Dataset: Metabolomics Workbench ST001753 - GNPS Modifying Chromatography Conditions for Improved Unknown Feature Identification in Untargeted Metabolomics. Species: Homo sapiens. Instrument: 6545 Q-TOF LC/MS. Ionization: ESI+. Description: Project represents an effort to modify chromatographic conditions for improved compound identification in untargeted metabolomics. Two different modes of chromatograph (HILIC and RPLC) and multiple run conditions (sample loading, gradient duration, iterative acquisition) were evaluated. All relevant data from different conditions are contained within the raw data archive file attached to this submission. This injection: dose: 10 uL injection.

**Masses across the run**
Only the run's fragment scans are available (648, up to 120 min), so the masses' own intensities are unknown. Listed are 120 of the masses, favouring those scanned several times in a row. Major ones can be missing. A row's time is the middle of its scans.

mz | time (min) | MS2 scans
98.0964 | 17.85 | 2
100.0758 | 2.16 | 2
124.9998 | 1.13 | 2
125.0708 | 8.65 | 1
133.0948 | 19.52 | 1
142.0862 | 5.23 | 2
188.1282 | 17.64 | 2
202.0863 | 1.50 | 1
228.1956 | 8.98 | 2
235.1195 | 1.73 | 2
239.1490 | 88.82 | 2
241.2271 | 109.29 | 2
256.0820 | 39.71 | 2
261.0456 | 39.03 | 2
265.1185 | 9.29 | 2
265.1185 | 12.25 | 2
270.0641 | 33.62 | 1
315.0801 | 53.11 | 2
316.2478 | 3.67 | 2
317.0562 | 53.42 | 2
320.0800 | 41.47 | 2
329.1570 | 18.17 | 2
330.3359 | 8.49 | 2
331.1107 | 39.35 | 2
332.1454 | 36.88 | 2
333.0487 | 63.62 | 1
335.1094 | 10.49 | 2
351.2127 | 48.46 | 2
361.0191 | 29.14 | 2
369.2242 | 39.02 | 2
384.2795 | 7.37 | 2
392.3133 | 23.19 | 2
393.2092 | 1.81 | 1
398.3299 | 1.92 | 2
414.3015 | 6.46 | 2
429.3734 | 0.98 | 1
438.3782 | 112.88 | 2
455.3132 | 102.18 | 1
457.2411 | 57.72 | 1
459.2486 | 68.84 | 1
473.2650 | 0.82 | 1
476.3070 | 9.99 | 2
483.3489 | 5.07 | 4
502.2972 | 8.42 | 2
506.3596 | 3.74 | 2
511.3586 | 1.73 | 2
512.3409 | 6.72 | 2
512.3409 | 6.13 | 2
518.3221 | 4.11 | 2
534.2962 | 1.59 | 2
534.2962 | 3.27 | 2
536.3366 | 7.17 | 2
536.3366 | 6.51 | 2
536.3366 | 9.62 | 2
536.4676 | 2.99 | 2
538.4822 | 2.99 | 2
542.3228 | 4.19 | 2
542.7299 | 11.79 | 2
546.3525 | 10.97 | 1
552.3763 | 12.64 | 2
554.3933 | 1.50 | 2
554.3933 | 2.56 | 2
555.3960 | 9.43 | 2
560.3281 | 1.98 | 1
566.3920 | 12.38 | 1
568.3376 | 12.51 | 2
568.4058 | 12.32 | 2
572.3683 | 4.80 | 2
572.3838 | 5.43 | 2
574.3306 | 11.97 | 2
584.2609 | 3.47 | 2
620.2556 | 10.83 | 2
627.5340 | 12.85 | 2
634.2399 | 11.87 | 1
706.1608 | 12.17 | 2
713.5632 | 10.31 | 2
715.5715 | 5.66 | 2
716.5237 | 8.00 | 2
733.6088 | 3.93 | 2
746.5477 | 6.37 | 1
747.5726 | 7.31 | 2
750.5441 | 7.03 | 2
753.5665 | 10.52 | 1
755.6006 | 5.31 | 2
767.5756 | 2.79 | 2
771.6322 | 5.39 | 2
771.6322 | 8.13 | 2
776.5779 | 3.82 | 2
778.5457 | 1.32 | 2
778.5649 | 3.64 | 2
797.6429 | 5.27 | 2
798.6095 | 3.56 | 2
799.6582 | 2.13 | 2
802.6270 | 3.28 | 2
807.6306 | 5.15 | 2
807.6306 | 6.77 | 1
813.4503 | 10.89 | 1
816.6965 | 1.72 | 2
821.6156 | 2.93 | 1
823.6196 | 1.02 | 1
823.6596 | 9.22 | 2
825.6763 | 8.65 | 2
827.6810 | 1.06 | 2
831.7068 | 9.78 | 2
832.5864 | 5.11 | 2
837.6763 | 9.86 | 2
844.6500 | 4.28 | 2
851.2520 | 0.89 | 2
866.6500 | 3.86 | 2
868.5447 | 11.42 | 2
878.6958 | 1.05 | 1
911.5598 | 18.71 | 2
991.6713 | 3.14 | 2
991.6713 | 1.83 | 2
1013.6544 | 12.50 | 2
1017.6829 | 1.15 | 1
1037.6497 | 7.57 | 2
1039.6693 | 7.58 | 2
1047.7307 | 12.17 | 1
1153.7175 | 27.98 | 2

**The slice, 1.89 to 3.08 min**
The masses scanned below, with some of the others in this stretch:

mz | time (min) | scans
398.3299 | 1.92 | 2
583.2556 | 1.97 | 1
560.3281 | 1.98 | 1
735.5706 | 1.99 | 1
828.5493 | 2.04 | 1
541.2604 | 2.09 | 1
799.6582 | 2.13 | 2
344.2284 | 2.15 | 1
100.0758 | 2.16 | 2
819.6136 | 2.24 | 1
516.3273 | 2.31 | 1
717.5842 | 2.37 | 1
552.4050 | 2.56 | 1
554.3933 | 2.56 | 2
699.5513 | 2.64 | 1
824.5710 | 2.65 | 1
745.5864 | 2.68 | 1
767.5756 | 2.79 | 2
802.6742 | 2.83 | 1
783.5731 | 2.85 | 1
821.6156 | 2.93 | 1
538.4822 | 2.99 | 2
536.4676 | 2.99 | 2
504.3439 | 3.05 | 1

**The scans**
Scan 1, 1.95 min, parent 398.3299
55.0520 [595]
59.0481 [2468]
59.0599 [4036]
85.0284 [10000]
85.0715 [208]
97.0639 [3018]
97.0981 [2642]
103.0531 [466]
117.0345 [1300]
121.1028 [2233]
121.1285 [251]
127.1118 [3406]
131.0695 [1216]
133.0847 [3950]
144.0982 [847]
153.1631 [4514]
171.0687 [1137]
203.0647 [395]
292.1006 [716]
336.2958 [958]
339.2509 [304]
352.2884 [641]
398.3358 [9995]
Fragments with one fitting formula: 153.1631 C11H21+, 85.0284 C4H5O2+, 59.0599 C2H7N2+, 59.0481 C3H7O+. No formula scored well. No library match.

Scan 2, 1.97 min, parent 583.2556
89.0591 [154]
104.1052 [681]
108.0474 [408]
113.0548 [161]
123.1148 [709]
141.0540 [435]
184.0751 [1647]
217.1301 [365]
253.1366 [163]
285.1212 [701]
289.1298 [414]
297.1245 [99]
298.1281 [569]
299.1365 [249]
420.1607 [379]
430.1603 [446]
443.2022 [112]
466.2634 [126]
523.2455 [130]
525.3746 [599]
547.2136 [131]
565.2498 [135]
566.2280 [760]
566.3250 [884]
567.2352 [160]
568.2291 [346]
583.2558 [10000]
Precursor loses NH3 to 566.2280. Fragments with one fitting formula: 89.0591 C4H9O2+. No formula scored well. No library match.

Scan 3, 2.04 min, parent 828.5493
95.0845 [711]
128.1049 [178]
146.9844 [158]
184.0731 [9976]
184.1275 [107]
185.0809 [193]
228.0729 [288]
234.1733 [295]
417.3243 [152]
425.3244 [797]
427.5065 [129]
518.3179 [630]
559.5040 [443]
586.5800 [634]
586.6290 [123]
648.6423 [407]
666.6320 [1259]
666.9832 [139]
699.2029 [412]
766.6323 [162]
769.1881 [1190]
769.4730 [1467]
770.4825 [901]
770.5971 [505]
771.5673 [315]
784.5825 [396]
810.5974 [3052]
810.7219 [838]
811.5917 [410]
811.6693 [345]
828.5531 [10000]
Precursor loses C3H9N to 769.4730. Best ion formula, uncertain: C46H80NNaO8P+. Another ion of the same compound would help confirm this.

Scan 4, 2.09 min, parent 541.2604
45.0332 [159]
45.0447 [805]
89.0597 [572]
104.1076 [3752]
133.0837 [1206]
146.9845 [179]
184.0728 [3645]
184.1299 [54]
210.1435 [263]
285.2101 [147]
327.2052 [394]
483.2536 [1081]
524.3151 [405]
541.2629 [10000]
Fragments with one fitting formula: 104.1076 C5H14NO+, 89.0597 C4H9O2+. Often a marker: 104.1076 (choline), 89.0597 (polyethylene glycol unit); isomers are possible. No formula scored well. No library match.

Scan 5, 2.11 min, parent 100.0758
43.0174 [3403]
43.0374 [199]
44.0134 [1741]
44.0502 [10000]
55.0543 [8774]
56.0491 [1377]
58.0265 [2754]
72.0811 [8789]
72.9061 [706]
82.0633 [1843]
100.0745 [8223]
Assigned product ions: 72.0811 C4H10N+, 56.0491 C3H6N+, 55.0543 C4H7+, 44.0502 C2H6N+, 44.0134 CH2NO+, 43.0174 C2H3O+. Composition C5H10NO+; not identified further.

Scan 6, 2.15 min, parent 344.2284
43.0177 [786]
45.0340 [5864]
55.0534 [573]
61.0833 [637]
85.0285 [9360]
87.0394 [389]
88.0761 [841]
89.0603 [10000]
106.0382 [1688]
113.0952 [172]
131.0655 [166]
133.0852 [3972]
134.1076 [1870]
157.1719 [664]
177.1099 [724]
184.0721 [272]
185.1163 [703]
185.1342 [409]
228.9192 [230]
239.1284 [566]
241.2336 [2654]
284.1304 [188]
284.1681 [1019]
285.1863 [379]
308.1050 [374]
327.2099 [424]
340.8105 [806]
Assigned ions: 133.0852 C6H13O3+, 89.0603 C4H9O2+, 85.0285 C4H5O2+, 45.0340 C2H5O+. Tentatively heptaethylene glycol, OCCOCCOCCOCCOCCOCCOCCO (C14H30O8, [M+NH4]+).
Structure candidates for C14H30O8 [M+NH4]+, most likely first:
  heptaethylene glycol, OCCOCCOCCOCCOCCOCCOCCO, p=0.58
  other, p=0.42

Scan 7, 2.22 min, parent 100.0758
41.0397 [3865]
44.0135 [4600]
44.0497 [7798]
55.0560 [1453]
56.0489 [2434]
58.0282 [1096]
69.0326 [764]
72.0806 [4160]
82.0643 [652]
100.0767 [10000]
Fragments: 44.0497 C2H6N+, 44.0135 CH2NO+. C5H10NO+; most likely C5H9NO as [M+H]+. No structure assigned.

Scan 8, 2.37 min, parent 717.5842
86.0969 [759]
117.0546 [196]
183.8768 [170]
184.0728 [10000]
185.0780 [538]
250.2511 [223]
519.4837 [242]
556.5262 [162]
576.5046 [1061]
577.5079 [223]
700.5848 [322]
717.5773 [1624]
C40H82N2O6P+; most likely C40H81N2O6P as [M+H]+. No structure assigned. Likely class: Sphingolipids.

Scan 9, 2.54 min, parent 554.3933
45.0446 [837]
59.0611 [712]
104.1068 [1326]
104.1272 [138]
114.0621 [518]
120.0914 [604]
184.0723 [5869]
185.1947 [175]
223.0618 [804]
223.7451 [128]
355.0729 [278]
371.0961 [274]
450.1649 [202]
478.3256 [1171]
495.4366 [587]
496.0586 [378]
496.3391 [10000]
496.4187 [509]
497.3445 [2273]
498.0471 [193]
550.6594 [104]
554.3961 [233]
Assigned product ions: 496.3391 C24H51NO7P+, 478.3256 C24H49NO6P+, 104.1068 C5H14NO+, 59.0611 C2H7N2+. Best ion formula, uncertain: C26H57N3O7P+.

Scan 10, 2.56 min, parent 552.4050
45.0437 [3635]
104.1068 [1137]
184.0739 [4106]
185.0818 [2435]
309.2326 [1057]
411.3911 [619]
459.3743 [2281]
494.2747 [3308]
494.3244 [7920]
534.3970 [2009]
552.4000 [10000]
Fragments: 494.3244 C24H49NO7P+, 185.0818 C9H13O4+. Best ion formula, uncertain: C28H59NO7P+. Likely class: Glycerophospholipids.

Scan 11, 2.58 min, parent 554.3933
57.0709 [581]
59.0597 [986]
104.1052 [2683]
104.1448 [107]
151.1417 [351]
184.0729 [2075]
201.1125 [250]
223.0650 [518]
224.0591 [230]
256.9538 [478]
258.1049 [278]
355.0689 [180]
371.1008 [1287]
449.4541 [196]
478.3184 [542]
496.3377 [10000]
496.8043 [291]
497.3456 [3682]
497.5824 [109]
Best ion formula, uncertain: C26H57N3O7P+. This scan alone may not settle the call.

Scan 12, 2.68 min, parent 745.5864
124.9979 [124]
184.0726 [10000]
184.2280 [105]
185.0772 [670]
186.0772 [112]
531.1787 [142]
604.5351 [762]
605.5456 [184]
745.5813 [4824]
C41H82N2O7P+; most likely C41H81N2O7P as [M+H]+. No structure assigned.

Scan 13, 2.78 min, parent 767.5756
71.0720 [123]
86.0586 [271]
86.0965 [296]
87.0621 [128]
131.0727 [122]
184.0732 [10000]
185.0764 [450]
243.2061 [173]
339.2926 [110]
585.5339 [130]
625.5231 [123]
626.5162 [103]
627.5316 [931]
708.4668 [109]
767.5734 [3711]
Best ion formula, uncertain: C44H81NO7P+. The selected precursor is its M+1 isotope peak.

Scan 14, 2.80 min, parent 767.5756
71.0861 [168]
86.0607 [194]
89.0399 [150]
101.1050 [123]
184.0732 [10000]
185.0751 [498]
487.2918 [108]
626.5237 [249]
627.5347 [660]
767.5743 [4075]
Best ion formula, uncertain: C44H81NO7P+. The selected precursor is its M+1 isotope peak.

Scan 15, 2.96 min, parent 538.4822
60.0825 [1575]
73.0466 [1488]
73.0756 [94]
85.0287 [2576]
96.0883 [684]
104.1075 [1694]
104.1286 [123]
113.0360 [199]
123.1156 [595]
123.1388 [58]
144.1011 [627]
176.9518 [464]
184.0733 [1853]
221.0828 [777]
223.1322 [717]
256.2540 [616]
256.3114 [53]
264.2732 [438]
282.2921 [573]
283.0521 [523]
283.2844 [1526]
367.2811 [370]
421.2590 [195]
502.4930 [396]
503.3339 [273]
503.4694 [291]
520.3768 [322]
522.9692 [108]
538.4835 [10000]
Fragments with one fitting formula: 104.1075 C5H14NO+, 85.0287 C4H5O2+. Often a marker: 104.1075 (choline), 85.0287 (the acylcarnitine marker); isomers are possible. No formula scored well. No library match.

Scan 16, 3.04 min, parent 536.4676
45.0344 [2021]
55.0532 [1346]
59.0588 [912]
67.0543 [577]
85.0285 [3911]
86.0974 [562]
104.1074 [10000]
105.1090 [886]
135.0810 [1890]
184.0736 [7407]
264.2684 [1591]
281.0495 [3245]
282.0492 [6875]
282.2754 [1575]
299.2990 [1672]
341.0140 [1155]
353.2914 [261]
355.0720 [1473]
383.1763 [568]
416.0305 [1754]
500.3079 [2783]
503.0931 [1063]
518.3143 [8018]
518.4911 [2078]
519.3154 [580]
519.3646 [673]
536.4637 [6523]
Fragments with one fitting formula: 135.0810 C9H11O+, 104.1074 C5H14NO+, 85.0285 C4H5O2+, 55.0532 C4H7+, 45.0344 C2H5O+. Often a marker: 104.1074 (choline); isomers are possible. No formula scored well. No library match.

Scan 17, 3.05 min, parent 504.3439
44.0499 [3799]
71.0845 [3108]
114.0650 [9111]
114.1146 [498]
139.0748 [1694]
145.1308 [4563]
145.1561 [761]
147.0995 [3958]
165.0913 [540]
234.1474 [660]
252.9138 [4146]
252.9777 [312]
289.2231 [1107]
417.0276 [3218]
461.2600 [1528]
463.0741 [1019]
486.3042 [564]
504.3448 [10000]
Fragments with one fitting formula: 114.0650 C4H8N3O+, 71.0845 C5H11+, 44.0499 C2H6N+. No formula scored well. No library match.

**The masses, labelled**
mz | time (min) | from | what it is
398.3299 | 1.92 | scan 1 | unassigned
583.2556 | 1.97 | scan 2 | unassigned
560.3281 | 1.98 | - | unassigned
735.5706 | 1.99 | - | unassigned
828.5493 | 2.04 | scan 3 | tentatively C46H80NNaO8P+
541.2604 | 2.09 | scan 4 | unassigned
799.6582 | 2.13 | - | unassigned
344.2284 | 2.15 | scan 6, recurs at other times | tentatively heptaethylene glycol, C14H30O8 [M+NH4]+, usually a lab contaminant (perhaps background, or a peak's tail)
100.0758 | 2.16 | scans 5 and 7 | probably C5H9NO [M+H]+
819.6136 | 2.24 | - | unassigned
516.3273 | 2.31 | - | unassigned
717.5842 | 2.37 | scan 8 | probably C40H81N2O6P [M+H]+
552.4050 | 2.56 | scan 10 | tentatively C28H59NO7P+
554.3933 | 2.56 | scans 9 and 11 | tentatively C26H57N3O7P+
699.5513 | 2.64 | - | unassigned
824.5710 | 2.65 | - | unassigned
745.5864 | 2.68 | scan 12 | probably C41H81N2O7P [M+H]+
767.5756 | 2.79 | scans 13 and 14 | perhaps an isotope peak of C44H81NO7P+
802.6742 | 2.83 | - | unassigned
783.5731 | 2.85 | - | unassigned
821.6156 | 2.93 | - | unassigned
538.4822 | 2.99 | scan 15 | unassigned
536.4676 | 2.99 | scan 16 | unassigned
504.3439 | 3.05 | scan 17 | unassigned